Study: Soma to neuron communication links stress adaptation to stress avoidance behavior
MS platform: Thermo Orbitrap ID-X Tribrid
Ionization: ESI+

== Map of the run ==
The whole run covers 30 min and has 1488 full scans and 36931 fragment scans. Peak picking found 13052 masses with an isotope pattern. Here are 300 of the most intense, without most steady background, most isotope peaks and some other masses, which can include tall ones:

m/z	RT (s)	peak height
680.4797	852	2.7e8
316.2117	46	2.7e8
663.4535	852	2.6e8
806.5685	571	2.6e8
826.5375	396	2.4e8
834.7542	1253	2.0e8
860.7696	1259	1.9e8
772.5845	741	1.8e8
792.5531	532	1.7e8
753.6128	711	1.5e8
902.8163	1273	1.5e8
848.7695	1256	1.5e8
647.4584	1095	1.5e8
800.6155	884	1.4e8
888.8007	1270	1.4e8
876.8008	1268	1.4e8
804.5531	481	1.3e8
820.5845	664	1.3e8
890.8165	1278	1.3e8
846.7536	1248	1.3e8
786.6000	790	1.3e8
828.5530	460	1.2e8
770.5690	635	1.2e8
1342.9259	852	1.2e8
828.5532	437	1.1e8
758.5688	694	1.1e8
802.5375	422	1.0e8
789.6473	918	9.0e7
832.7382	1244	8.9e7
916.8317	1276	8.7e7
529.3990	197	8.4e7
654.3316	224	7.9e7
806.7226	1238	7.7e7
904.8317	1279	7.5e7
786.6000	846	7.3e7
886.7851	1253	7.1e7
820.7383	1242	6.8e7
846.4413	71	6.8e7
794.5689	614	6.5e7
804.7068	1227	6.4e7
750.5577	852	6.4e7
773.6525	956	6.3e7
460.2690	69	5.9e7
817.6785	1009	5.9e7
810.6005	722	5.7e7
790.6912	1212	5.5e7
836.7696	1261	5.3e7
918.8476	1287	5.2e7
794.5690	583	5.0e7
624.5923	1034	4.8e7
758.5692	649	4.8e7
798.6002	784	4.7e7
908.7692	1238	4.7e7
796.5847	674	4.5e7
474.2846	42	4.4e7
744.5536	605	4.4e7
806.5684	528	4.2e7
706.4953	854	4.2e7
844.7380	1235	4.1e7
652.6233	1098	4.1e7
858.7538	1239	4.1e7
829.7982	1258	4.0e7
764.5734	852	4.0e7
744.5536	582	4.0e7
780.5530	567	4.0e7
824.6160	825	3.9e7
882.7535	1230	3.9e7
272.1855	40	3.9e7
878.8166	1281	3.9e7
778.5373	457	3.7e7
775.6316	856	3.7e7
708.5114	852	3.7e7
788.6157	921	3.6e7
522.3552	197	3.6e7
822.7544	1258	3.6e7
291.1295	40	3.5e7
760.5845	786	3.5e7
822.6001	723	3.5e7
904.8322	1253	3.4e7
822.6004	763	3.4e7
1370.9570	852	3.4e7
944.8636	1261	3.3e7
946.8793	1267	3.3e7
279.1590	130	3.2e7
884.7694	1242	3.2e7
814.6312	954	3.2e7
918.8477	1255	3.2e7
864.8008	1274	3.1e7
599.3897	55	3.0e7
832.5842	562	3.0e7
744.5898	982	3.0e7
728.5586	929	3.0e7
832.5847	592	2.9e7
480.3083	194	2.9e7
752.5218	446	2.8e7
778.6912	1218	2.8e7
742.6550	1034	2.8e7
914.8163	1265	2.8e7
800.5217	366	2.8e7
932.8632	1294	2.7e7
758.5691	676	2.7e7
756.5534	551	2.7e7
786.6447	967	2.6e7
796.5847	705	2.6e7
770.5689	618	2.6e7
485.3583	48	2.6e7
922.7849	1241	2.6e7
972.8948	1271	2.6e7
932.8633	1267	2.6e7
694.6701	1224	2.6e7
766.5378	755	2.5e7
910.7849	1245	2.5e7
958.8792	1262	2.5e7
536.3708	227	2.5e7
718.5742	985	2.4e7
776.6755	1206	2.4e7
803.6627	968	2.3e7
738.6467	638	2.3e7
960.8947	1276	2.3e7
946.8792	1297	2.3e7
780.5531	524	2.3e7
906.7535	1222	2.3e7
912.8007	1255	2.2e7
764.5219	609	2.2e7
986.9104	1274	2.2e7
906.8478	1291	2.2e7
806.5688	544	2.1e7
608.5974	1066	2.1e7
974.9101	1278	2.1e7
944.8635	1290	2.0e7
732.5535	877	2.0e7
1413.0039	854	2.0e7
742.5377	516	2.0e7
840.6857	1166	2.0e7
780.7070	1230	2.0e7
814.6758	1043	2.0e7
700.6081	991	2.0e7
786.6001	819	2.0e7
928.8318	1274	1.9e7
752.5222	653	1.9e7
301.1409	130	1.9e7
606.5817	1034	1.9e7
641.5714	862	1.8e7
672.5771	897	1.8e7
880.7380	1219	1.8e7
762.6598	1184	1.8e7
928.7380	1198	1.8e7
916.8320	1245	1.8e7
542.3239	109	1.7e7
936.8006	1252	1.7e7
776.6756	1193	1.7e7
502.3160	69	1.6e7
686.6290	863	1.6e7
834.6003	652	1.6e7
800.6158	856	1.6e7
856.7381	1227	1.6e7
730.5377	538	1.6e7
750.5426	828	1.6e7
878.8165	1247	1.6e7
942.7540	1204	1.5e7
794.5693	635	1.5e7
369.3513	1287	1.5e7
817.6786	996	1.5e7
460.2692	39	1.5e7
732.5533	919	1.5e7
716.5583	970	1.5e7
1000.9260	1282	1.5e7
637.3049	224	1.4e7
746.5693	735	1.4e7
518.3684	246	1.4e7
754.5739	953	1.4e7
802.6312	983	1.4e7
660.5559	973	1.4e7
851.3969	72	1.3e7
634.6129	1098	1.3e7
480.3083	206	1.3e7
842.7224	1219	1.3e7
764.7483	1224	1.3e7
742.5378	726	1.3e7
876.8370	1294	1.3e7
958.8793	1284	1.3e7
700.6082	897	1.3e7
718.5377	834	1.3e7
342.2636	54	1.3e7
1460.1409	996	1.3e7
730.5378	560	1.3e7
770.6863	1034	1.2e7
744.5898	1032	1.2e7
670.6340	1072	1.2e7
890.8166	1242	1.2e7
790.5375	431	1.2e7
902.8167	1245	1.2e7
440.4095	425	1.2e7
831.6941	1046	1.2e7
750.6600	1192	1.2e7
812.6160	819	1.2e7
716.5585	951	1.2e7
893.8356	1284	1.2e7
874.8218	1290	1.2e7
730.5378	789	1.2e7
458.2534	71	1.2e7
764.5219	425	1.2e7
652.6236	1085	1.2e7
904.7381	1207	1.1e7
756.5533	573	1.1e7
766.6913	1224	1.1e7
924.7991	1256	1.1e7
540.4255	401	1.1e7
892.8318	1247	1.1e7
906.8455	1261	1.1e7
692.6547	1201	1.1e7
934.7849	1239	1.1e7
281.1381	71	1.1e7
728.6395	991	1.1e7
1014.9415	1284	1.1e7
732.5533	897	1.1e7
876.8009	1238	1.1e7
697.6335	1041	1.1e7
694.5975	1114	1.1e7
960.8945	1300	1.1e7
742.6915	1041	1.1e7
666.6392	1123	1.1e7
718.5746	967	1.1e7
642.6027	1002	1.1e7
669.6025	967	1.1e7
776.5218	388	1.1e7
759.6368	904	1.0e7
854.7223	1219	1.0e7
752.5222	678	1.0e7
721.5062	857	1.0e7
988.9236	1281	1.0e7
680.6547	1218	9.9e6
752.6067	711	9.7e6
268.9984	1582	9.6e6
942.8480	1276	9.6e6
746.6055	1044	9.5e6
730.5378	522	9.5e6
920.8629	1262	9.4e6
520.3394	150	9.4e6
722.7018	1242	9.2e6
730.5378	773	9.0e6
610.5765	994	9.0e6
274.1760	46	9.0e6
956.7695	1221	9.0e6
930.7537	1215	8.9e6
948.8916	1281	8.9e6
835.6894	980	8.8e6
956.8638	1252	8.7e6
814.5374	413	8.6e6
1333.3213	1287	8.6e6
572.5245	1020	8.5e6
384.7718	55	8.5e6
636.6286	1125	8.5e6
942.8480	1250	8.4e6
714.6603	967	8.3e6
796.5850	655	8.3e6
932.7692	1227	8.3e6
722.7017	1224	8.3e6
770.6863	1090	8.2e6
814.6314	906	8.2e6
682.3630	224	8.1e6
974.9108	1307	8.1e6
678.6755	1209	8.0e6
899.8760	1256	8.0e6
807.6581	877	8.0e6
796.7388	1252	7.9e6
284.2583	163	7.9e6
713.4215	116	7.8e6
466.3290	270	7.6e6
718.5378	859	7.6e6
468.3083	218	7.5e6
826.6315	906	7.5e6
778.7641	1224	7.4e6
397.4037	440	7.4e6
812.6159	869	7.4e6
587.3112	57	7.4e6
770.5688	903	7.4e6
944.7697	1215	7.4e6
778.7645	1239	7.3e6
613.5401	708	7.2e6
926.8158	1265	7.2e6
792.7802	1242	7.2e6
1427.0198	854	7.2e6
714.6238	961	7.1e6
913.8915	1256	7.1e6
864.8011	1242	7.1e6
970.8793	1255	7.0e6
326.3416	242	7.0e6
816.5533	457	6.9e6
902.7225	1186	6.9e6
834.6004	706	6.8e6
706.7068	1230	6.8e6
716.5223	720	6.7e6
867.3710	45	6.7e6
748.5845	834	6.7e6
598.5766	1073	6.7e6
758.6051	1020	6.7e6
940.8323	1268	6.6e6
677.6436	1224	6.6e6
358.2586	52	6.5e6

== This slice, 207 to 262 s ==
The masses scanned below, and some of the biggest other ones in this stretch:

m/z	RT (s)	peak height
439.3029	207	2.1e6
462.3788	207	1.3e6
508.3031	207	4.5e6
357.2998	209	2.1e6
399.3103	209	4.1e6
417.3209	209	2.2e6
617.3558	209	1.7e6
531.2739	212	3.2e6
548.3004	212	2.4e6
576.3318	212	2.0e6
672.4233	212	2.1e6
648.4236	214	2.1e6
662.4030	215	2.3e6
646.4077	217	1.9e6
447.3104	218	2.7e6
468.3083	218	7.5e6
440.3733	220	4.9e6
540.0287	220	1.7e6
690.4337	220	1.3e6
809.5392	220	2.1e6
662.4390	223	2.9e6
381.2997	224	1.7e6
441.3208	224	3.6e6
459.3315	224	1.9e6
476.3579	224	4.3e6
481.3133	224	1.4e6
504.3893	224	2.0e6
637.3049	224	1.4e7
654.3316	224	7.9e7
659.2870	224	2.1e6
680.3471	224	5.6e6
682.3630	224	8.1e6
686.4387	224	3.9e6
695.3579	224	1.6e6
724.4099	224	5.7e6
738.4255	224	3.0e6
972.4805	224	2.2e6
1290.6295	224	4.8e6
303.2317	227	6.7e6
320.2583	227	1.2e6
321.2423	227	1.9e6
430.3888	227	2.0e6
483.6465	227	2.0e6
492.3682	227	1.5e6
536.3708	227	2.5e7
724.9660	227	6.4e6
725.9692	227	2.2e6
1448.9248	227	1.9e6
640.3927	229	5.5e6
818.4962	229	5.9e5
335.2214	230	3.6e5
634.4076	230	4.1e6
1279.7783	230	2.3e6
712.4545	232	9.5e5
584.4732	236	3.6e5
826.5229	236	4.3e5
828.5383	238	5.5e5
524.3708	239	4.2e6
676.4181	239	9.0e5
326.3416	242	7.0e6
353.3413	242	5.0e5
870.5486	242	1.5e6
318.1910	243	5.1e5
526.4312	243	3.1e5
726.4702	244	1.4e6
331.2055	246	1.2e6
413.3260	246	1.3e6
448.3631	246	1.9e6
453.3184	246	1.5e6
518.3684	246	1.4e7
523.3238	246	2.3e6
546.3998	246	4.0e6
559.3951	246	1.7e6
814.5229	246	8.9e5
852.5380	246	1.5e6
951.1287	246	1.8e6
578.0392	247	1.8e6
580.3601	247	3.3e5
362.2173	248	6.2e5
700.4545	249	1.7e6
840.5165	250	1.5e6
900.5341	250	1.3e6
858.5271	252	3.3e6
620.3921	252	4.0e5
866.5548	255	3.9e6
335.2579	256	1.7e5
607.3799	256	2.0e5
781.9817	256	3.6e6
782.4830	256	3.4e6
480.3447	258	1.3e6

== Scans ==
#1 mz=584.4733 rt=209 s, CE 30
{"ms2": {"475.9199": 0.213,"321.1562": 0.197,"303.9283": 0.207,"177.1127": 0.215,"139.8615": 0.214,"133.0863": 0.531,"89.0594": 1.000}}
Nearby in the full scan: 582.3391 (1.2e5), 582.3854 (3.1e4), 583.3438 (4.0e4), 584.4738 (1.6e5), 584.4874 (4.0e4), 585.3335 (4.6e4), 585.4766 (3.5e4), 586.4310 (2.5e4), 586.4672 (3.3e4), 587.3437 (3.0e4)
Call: Tentatively CCCCCCCCCCCCCCOCCOCCOCCOCCOCCOCCOCCOCCO or a related isomer (C30H62O9, [M+NH4]+).
Peak formulas, by exact mass:
  89.0594 C4H9O2+
  133.0863 C6H13O3+
  177.1127 C8H17O4+

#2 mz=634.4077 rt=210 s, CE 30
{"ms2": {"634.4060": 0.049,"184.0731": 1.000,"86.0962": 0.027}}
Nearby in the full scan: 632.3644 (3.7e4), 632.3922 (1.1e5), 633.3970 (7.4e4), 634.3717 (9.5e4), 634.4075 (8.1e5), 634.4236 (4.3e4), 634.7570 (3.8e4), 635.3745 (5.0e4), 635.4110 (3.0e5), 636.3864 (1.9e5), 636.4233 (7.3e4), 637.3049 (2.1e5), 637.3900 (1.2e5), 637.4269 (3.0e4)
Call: A weak lead: PC 24:2;O, C32H60NO9P, [M+H]+.
Peak formulas, by exact mass:
  184.0731 C5H15NO4P+
  634.4060 C32H61NO9P+ precursor

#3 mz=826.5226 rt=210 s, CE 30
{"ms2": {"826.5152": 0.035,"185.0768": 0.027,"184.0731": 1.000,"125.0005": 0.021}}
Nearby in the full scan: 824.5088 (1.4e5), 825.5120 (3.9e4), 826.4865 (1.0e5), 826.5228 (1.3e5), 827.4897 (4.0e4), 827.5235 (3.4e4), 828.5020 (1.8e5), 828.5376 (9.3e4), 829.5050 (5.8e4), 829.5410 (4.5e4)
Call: Tentative composition C44H77NO11P+.
Peak formulas, by exact mass:
  184.0731 C5H15NO4P+
  826.5152 C44H77NO11P+ precursor

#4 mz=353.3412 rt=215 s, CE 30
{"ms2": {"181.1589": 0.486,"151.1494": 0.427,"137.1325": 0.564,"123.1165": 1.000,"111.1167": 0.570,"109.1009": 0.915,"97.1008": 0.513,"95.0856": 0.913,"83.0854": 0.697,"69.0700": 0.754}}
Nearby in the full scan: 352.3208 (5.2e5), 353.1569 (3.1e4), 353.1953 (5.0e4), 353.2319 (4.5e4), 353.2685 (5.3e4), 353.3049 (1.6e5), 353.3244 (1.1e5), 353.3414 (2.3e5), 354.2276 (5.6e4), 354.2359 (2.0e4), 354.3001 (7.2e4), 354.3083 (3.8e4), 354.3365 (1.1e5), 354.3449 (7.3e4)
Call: Composition C23H45O2+; not identified further.
Peak formulas, by exact mass:
  69.0700 C5H9+
  83.0854 C6H11+
  95.0856 C7H11+
  97.1008 C7H13+
  109.1009 C8H13+
  111.1167 C8H15+
  123.1165 C9H15+
  137.1325 C10H17+
  181.1589 C12H21O+

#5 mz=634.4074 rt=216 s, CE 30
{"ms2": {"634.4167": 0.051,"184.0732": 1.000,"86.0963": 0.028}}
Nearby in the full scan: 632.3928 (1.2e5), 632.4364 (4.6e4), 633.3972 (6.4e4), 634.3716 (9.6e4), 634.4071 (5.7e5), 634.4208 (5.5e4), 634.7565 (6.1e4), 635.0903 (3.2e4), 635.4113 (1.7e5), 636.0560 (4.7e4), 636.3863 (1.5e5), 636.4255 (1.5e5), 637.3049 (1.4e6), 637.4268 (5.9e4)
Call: A weak lead: PC 24:2;O, C32H60NO9P, [M+H]+.
Peak formulas, by exact mass:
  184.0732 C5H15NO4P+

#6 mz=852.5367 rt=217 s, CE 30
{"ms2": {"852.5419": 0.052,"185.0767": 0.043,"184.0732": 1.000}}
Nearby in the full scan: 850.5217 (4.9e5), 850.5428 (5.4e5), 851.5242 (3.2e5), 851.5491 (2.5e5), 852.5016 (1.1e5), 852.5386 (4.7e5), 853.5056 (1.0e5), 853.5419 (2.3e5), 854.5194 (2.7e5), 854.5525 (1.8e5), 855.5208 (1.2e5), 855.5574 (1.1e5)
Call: Tentative composition C46H79NO11P+.
Peak formulas, by exact mass:
  184.0732 C5H15NO4P+
  852.5419 C46H79NO11P+ precursor

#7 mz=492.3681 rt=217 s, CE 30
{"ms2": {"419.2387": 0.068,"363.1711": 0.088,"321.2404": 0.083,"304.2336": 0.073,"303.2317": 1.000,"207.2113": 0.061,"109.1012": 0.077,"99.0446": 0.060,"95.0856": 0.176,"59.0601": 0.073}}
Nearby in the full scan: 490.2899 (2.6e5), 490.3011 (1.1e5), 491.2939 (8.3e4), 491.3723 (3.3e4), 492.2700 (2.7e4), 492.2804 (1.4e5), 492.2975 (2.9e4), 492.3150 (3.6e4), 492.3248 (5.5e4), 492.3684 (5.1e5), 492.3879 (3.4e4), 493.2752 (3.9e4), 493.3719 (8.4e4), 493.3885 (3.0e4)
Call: Tentative composition C29H50NO5+.
Peak formulas, by exact mass:
  95.0856 C7H11+
  99.0446 C5H7O2+
  109.1012 C8H13+
  207.2113 C15H27+
  303.2317 C20H31O2+

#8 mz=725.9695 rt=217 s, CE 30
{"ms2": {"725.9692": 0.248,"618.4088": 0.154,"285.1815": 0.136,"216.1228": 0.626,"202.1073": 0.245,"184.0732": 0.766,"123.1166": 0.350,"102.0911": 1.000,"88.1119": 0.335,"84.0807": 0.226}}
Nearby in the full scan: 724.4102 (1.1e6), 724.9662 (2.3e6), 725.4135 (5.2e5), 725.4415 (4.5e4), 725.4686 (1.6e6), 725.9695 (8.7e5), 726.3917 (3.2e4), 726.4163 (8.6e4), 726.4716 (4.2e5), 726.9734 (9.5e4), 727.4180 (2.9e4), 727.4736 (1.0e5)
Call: Small ions: 123.1166 C9H15+, 102.0911 C5H12NO+, 88.1119 C5H14N+, 84.0807 C5H10N+. The spectrum may be mixed.

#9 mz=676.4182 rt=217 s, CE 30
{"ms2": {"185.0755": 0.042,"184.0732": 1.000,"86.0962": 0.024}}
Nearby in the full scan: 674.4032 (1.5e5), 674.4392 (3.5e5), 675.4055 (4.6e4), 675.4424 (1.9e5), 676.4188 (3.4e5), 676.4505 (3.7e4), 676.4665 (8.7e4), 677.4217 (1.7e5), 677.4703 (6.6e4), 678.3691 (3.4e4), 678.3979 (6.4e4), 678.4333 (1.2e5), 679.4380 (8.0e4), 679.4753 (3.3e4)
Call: Probably PC 26:3;O2, C34H62NO10P, as [M+H]+.
Peak formulas, by exact mass:
  184.0732 C5H15NO4P+

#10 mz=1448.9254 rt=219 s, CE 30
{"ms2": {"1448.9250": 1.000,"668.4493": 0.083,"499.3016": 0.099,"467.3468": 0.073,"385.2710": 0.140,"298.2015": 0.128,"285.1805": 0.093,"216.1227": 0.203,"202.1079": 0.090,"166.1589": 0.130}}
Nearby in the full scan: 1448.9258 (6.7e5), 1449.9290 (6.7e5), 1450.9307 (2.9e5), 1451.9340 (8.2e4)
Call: Small ions: 166.1589 C11H20N+.

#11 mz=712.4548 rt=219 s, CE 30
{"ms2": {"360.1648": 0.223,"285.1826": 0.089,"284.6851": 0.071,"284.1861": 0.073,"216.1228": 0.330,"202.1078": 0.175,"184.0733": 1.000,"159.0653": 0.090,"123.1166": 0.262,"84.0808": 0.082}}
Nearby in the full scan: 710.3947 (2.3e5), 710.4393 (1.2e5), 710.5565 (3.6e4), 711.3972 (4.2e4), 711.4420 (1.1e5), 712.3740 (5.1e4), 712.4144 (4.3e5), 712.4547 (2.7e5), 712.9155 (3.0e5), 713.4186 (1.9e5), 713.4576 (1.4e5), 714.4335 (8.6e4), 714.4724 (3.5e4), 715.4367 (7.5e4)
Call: A weak lead: PS O-32:5, C38H66NO9P, [M+H]+. The spectrum may be mixed.
Peak formulas, by exact mass:
  84.0808 C5H10N+
  123.1166 C9H15+
  159.0653 C7H11O4+
  184.0733 C5H15NO4P+
  202.1078 C9H16NO4+
  216.1228 C10H18NO4+
  285.1826 C12H30O5P+

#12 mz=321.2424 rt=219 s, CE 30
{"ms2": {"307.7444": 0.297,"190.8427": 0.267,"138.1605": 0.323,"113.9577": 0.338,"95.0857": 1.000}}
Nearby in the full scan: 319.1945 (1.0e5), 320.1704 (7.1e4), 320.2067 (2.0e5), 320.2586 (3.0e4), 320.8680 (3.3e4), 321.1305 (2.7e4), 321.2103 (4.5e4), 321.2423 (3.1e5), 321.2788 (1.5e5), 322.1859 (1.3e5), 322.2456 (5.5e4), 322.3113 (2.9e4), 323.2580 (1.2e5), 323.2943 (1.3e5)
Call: Tentative composition C20H33O3+. Much of the strong signal is not assigned to this ion.

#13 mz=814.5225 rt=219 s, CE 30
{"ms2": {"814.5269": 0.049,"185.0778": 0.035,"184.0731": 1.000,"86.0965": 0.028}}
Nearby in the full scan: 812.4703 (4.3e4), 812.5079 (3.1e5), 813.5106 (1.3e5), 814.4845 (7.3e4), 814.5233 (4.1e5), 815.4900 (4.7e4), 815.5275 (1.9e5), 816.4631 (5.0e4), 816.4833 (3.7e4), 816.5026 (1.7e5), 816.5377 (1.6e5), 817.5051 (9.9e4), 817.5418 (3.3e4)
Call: Tentative composition C43H77NO11P+.
Peak formulas, by exact mass:
  184.0731 C5H15NO4P+
  814.5269 C43H77NO11P+ precursor

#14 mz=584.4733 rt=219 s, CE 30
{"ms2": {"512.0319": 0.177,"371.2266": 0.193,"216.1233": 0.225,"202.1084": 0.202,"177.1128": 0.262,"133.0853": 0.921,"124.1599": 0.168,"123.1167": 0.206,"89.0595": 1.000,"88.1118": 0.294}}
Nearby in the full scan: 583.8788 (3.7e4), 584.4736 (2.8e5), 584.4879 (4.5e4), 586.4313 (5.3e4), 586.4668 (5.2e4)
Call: Composition C30H66NO9+; not identified further. Class: Organooxygen compounds.
Peak formulas, by exact mass:
  89.0595 C4H9O2+
  123.1167 C9H15+
  133.0853 C6H13O3+
  177.1128 C8H17O4+
  216.1233 C10H18NO4+
  371.2266 C16H35O9+

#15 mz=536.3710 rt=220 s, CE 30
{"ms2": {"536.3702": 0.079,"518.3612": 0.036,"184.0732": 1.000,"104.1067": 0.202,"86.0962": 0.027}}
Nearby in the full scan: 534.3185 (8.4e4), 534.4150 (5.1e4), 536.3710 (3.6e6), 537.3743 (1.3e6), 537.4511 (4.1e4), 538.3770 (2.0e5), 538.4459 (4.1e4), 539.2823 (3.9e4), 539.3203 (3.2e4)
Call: Level 3: LPC 19:1 | C27H54NO7P | [M+H]+.
Peak formulas, by exact mass:
  104.1067 C5H14NO+
  184.0732 C5H15NO4P+
  536.3702 C27H55NO7P+ precursor

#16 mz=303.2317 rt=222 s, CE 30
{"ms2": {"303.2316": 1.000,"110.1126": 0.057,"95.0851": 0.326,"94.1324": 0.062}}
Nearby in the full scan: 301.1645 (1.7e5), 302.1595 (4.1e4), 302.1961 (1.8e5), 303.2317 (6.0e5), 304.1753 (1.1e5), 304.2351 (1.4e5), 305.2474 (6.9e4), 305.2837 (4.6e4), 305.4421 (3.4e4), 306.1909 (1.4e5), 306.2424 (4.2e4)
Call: Composition C20H31O2+; not identified further.
Peak formulas, by exact mass:
  95.0851 C7H11+
  303.2316 C20H31O2+ precursor

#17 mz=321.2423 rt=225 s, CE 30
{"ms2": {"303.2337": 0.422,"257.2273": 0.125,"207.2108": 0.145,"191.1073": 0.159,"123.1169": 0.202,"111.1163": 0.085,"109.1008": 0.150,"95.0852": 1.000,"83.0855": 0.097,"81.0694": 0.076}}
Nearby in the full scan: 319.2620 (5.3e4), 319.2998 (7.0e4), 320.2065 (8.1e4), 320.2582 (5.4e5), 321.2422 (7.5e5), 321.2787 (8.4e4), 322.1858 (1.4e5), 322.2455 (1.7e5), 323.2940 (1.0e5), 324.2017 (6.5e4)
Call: Composition C20H33O3+; not identified further.
Peak formulas, by exact mass:
  81.0694 C6H9+
  83.0855 C6H11+
  95.0852 C7H11+
  109.1008 C8H13+
  111.1163 C8H15+
  123.1169 C9H15+
  207.2108 C15H27+

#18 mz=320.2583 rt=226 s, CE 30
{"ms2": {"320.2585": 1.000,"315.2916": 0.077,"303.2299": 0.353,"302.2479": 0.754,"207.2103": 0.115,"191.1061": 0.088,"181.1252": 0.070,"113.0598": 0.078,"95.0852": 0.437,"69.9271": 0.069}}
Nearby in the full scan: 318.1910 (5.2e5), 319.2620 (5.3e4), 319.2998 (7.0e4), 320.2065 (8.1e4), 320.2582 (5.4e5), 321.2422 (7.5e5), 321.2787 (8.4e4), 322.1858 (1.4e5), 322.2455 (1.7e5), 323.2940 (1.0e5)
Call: Composition C20H34NO2+; not identified further.
Peak formulas, by exact mass:
  95.0852 C7H11+
  113.0598 C6H9O2+
  191.1061 C12H15O2+
  207.2103 C15H27+
  302.2479 C20H32NO+ loss of H2O
  320.2585 C20H34NO2+ precursor

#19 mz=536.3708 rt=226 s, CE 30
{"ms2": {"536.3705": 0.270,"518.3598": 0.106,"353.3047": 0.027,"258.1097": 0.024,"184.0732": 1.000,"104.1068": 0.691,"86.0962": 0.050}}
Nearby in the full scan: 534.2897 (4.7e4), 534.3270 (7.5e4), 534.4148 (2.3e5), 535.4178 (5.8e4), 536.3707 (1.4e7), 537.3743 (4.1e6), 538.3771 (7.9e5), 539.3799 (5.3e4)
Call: Level 3: LPC 19:1 | C27H54NO7P | [M+H]+.
Peak formulas, by exact mass:
  86.0962 C5H12N+
  104.1068 C5H14NO+
  184.0732 C5H15NO4P+
  518.3598 C27H53NO6P+ loss of H2O
  536.3705 C27H55NO7P+ precursor

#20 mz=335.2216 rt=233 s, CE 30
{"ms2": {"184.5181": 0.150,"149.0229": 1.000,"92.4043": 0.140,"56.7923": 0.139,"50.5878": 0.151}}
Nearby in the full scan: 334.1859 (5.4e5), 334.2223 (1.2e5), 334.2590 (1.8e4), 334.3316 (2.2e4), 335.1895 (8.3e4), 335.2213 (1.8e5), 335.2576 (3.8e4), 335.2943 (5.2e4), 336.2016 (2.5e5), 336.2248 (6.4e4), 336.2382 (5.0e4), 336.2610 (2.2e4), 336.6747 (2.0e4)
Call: Tentative composition C20H31O4+. This scan alone may not settle the call.
Peak formulas, by exact mass:
  149.0229 C8H5O3+

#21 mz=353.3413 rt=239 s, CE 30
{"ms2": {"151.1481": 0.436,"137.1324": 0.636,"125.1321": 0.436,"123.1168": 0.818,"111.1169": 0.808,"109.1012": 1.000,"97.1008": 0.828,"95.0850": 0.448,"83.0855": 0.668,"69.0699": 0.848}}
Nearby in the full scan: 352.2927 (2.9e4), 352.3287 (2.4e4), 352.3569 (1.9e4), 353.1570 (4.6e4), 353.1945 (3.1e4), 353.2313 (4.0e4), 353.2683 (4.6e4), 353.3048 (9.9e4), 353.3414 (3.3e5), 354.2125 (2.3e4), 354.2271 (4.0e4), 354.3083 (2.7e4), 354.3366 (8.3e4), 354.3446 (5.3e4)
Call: Ion C23H45O2+, likely [M+H]+ of C23H44O2; structure open.
Peak formulas, by exact mass:
  69.0699 C5H9+
  83.0855 C6H11+
  95.0850 C7H11+
  97.1008 C7H13+
  109.1012 C8H13+
  111.1169 C8H15+
  123.1168 C9H15+
  125.1321 C9H17+
  137.1324 C10H17+
  151.1481 C11H19+

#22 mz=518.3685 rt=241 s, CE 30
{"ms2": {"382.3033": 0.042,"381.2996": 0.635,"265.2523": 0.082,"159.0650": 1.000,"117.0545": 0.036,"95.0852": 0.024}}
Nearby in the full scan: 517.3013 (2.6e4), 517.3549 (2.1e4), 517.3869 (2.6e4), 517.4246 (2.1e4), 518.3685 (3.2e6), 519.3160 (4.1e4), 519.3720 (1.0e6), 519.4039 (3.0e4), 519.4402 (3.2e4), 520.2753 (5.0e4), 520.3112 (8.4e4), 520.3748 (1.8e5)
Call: Composition C27H52NO8+; not identified further.
Peak formulas, by exact mass:
  159.0650 C7H11O4+
  265.2523 C18H33O+
  381.2996 C23H41O4+

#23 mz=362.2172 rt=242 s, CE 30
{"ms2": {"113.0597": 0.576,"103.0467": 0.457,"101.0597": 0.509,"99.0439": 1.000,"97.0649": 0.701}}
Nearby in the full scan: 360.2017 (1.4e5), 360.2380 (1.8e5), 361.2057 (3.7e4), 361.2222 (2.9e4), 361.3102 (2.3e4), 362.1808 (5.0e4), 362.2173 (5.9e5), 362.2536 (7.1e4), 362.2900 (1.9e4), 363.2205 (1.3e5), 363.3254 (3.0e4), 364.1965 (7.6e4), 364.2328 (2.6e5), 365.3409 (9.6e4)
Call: Composition C17H32NO7+; not identified further.
Peak formulas, by exact mass:
  97.0649 C6H9O+
  99.0439 C5H7O2+
  101.0597 C5H9O2+
  113.0597 C6H9O2+
Candidates for C17H28O7 [M+NH4]+, with the chance of each:
  [6-oxo-6-(2-prop-2-enoyloxyethoxy)hexyl] 6-hydroxyhexanoate, C=CC(=O)OCCOC(=O)CCCCCOC(=O)CCCCCO 26%
  C=C(C)C(=O)OCCOC(C1COC(C)(C)O1)C1COC(C)(C)O1 4%
  something else 70%

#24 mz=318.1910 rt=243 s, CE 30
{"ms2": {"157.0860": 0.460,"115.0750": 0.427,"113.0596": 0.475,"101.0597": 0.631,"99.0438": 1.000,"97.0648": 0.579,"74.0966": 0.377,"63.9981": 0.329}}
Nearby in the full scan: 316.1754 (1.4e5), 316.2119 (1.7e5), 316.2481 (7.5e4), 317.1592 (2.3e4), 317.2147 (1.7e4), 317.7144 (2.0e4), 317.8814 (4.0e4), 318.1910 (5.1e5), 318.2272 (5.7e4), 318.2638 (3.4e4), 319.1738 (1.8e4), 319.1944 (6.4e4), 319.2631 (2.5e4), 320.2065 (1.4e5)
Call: Composition C15H28NO6+; not identified further.
Peak formulas, by exact mass:
  97.0648 C6H9O+
  99.0438 C5H7O2+
  101.0597 C5H9O2+
  113.0596 C6H9O2+
  115.0750 C6H11O2+
  157.0860 C8H13O3+

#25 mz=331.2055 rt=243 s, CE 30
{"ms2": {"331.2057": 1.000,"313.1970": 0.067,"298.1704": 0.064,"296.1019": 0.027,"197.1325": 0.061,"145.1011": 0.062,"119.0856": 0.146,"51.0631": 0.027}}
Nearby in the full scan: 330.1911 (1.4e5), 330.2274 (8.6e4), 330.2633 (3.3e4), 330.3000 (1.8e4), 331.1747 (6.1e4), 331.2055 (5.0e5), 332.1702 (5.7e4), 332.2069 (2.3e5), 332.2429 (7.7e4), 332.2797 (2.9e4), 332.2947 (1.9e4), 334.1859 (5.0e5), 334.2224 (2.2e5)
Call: Ion C24H27O+, likely [M+H]+ of C24H26O; structure open.
Peak formulas, by exact mass:
  119.0856 C9H11+
  145.1011 C11H13+
  197.1325 C15H17+
  298.1704 C23H22+•
  331.2057 C24H27O+ precursor
Candidates for C24H26O [M+H]+, with the chance of each:
  2,6-bis[(3,4-dimethylphenyl)methylidene]cyclohexan-1-one, Cc1ccc(C=C2CCCC(=Cc3ccc(C)c(C)c3)C2=O)cc1C 28%
  2,6-bis[(2,4-dimethylphenyl)methylidene]cyclohexan-1-one, Cc1ccc(C=C2CCCC(=Cc3ccc(C)cc3C)C2=O)c(C)c1 7%
  Cc1cc(C)cc(C=C2CCCC(=Cc3cc(C)cc(C)c3)C2=O)c1 (in silico) 5%
  2,6-bis[(2,5-dimethylphenyl)methylidene]cyclohexan-1-one, Cc1ccc(C)c(C=C2CCCC(=Cc3cc(C)ccc3C)C2=O)c1 4%
  something else 56%

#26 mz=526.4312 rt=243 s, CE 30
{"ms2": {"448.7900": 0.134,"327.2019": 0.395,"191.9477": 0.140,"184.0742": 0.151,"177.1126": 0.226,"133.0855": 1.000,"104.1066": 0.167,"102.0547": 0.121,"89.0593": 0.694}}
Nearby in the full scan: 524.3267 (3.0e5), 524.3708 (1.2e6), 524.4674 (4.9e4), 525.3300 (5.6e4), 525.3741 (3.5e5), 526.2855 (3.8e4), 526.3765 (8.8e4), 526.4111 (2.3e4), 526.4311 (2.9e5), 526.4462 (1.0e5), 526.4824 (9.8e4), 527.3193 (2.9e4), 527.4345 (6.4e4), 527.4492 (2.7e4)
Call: Ion C27H60NO8+, likely [M+NH4]+ of C27H56O8; structure open.
Candidates for C27H56O8 [M+NH4]+, with the chance of each:
  CCCCCCCCCCCCCOCCOCCOCCOCCOCCOCCOCCO 19%
  CCCCCCCCCCCC(C)OCCOCCOCCOCCOCCOCCOCCO (in silico) 10%
  something else 71%

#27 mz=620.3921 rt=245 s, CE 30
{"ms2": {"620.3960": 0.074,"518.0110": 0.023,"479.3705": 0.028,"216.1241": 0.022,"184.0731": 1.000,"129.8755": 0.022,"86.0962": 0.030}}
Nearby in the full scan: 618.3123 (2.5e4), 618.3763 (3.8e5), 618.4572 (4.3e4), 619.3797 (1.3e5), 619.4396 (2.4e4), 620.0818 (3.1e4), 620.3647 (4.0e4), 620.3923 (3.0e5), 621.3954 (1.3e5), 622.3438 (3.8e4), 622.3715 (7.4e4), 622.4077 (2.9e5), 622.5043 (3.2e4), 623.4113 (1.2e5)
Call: Composition C31H59NO9P+; not identified further.
Peak formulas, by exact mass:
  184.0731 C5H15NO4P+
  620.3960 C31H59NO9P+ precursor

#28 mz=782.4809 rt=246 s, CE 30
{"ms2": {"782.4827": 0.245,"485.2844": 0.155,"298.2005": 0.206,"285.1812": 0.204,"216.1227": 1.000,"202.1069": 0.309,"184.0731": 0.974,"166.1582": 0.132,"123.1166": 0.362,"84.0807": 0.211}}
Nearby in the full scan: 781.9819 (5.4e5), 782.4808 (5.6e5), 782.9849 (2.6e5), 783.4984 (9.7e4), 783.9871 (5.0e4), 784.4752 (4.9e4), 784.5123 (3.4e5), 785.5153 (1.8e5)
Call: Small ions: 123.1166 C9H15+, 84.0807 C5H10N+. The spectrum may be mixed.

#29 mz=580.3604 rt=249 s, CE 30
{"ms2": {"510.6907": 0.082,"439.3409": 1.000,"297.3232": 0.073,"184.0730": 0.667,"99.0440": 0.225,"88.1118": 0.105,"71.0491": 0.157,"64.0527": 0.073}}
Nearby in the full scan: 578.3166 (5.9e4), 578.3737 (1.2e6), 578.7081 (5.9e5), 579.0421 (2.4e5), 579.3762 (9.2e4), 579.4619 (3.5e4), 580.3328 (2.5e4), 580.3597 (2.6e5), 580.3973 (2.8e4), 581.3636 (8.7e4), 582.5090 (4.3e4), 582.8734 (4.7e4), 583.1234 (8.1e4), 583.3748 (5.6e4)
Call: Composition C28H55NO9P+; not identified further.
Peak formulas, by exact mass:
  71.0491 C4H7O+
  88.1118 C5H14N+
  99.0440 C5H7O2+
  184.0730 C5H15NO4P+
  439.3409 C26H47O5+

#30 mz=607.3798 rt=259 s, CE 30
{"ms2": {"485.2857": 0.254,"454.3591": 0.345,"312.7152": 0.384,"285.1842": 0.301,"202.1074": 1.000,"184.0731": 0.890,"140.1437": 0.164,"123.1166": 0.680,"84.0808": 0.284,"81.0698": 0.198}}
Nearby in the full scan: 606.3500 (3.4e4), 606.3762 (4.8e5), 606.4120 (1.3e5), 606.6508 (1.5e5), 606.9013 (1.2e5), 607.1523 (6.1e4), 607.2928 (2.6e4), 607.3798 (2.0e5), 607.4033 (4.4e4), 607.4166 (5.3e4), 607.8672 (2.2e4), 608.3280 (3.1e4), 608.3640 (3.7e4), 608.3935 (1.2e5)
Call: Small ions: 123.1166 C9H15+, 84.0808 C5H10N+, 81.0698 C6H9+. The spectrum may be mixed.

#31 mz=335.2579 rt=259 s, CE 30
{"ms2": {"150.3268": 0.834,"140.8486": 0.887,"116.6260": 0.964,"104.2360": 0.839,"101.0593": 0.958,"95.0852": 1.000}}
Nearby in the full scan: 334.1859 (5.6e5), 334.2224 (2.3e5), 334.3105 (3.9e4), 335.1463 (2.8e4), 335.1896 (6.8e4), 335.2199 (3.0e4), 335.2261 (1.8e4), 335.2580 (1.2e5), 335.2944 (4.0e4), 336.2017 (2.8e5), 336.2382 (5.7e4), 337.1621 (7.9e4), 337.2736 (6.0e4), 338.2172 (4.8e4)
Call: Tentative composition C21H35O3+. Much of the strong signal is not assigned to this ion. The spectrum may be mixed.

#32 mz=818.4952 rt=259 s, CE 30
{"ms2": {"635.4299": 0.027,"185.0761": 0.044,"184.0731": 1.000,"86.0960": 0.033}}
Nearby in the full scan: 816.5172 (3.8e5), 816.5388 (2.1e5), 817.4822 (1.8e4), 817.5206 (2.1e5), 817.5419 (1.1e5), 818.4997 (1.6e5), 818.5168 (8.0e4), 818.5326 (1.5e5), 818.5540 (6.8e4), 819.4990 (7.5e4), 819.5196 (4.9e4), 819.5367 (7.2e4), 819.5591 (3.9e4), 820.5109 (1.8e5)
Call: Tentative composition C43H74NNaO10P+. This ion alone may not settle the call. The spectrum may be mixed.

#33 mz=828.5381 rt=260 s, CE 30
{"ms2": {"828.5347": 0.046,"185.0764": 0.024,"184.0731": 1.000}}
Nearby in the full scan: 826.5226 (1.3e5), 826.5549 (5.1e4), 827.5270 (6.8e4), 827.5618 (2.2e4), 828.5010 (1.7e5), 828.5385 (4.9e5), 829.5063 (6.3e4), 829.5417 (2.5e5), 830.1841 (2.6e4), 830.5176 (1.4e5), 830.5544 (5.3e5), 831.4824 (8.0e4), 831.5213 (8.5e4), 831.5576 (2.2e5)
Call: Tentatively CCCCCC=CCC1C(=CC2OC2CCCC(=O)OC(COC(=O)CCCCCCCCCCCCCCC)COP(=O)([O-])OCC[N+](C)(C)C)C(=O)CC1O or a related isomer (C44H78NO11P, [M+H]+).
Peak formulas, by exact mass:
  184.0731 C5H15NO4P+
  828.5347 C44H79NO11P+ precursor
Candidates for C44H78NO11P [M+H]+, with the chance of each:
  CCCCCC=CCC1C(=CC2OC2CCCC(=O)OC(COC(=O)CCCCCCCCCCCCCCC)COP(=O)([O-])OCC[N+](C)(C)C)C(=O)CC1O 41%
  CCCCCCC=CCCCCCCCC(=O)OCC(COP(=O)([O-])OCC[N+](C)(C)C)OC(=O)CCCC=CCC1C(=O)CC(O)C1C=CC(O)CCCCC 3%
  something else 56%

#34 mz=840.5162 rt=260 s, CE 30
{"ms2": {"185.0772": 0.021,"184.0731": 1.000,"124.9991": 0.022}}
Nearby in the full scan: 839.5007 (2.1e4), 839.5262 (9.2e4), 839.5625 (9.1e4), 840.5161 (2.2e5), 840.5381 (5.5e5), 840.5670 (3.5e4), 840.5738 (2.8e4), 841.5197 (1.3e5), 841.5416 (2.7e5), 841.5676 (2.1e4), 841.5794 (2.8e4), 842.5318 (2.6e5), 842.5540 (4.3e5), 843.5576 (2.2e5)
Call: Tentative composition C46H76NNaO9P+. This ion alone may not settle the call. The spectrum may be mixed.

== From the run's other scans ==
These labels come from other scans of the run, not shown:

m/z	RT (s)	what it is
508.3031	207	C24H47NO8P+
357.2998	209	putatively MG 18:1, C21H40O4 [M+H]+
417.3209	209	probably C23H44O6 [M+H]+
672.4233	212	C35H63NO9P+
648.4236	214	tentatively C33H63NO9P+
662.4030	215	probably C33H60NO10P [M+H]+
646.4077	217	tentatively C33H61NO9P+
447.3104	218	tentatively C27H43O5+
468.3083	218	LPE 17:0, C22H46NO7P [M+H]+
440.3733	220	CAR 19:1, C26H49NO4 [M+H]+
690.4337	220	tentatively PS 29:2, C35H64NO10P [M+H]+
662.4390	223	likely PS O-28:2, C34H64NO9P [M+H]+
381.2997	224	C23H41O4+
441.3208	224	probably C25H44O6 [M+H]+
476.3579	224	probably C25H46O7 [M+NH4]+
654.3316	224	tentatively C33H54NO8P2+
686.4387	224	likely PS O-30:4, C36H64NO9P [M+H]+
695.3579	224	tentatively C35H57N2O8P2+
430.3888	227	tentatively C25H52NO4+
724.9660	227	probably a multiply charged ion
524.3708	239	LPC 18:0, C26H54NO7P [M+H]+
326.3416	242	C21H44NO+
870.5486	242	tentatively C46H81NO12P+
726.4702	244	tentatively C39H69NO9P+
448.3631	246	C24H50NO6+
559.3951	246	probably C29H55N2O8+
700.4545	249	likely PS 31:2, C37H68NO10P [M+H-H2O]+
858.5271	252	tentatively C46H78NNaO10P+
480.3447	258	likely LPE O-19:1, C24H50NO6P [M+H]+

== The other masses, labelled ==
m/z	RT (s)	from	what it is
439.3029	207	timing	probably [M+Na]+ of the molecule that gives 417.3209 (C23H44O6)
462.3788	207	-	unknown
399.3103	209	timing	probably [M+H-H2O]+ of the molecule that gives 417.3209 (C23H44O6)
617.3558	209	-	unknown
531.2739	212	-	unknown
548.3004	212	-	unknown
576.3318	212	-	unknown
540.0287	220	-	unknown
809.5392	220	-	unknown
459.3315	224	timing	probably [M+H]+ of the molecule that gives 476.3579 (C25H46O7)
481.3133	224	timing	probably [M+Na]+ of the molecule that gives 476.3579 (C25H46O7)
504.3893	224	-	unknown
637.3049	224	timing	probably [M+H]+ of the molecule that gives 654.3316 (tentatively C33H50O8P2)
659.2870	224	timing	probably [M+Na]+ of the molecule that gives 654.3316 (tentatively C33H50O8P2)
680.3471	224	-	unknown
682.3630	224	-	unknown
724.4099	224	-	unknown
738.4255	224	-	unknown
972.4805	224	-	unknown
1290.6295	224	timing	probably [2M+NH4]+ of the molecule that gives 654.3316 (tentatively C33H50O8P2)
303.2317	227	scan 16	C20H31O2+
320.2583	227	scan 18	C20H34NO2+
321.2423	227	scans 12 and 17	tentatively C20H33O3+ (the spectrum may be mixed)
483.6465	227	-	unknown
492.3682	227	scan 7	tentatively C29H50NO5+
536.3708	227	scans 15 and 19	LPC 19:1, C27H54NO7P [M+H]+
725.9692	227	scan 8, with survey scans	probably an isotope peak of 724.9660
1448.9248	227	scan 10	unknown
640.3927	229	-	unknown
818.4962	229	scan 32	tentatively C43H74NNaO10P+ (the spectrum may be mixed)
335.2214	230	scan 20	tentatively C20H31O4+
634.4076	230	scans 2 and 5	tentatively PC 24:2;O, C32H60NO9P [M+H]+
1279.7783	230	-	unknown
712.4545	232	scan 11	tentatively PS O-32:5, C38H66NO9P [M+H]+ (the spectrum may be mixed)
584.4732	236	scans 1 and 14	tentatively CCCCCCCCCCCCCCOCCOCCOCCOCCOCCOCCOCCOCCO or an isomer, C30H62O9 [M+NH4]+, usually a lab contaminant
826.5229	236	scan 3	tentatively C44H77NO11P+
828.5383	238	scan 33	tentatively CCCCCC=CCC1C(=CC2OC2CCCC(=O)OC(COC(=O)CCCCCCCCCCCCCCC)COP(=O)([O-])OCC[N+](C)(C)C)C(=O)CC1O or an isomer, C44H78NO11P [M+H]+
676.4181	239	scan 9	likely PC 26:3;O2, C34H62NO10P [M+H]+
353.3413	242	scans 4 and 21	probably C23H44O2 [M+H]+
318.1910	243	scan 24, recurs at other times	C15H28NO6+ (perhaps background, or a peak's tail)
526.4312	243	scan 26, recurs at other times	probably C27H56O8 [M+NH4]+ (perhaps background, or a peak's tail)
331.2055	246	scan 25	probably C24H26O [M+H]+
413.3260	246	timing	probably [M+H-H2O]+ of the molecule that gives 448.3631 (C24H46O6)
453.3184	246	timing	probably [M+Na]+ of the molecule that gives 448.3631 (C24H46O6)
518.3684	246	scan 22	C27H52NO8+
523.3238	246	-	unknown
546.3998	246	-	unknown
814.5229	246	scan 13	tentatively C43H77NO11P+
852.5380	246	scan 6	tentatively C46H79NO11P+
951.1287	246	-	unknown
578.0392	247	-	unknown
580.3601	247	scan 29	C28H55NO9P+
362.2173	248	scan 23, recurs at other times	C17H32NO7+ (perhaps background, or a peak's tail)
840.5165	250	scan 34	tentatively C46H76NNaO9P+ (the spectrum may be mixed)
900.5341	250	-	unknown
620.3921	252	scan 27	C31H59NO9P+
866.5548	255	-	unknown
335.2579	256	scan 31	tentatively C21H35O3+ (the spectrum may be mixed)
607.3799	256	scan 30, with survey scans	probably an isotope peak of 606.3761
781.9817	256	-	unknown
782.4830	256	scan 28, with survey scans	probably an isotope peak of 781.9817

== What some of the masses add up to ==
- At 209 s, 3 masses probably come from one molecule, C23H44O6: 417.3209 [M+H]+, 439.3029 [M+Na]+ and 399.3103 [M+H-H2O]+.
- At 224 s, 3 masses probably come from one molecule, C25H46O7: 476.3579 [M+NH4]+, 459.3315 [M+H]+ and 481.3133 [M+Na]+.
- At 224 s, 4 masses probably come from one molecule, C33H50O8P2: 654.3316 [M+NH4]+, 637.3049 [M+H]+, 659.2870 [M+Na]+ and 1290.6295 [2M+NH4]+.
- At 246 s, 3 masses probably come from one molecule, C24H46O6: 448.3631 [M+NH4]+, 453.3184 [M+Na]+ and 413.3260 [M+H-H2O]+.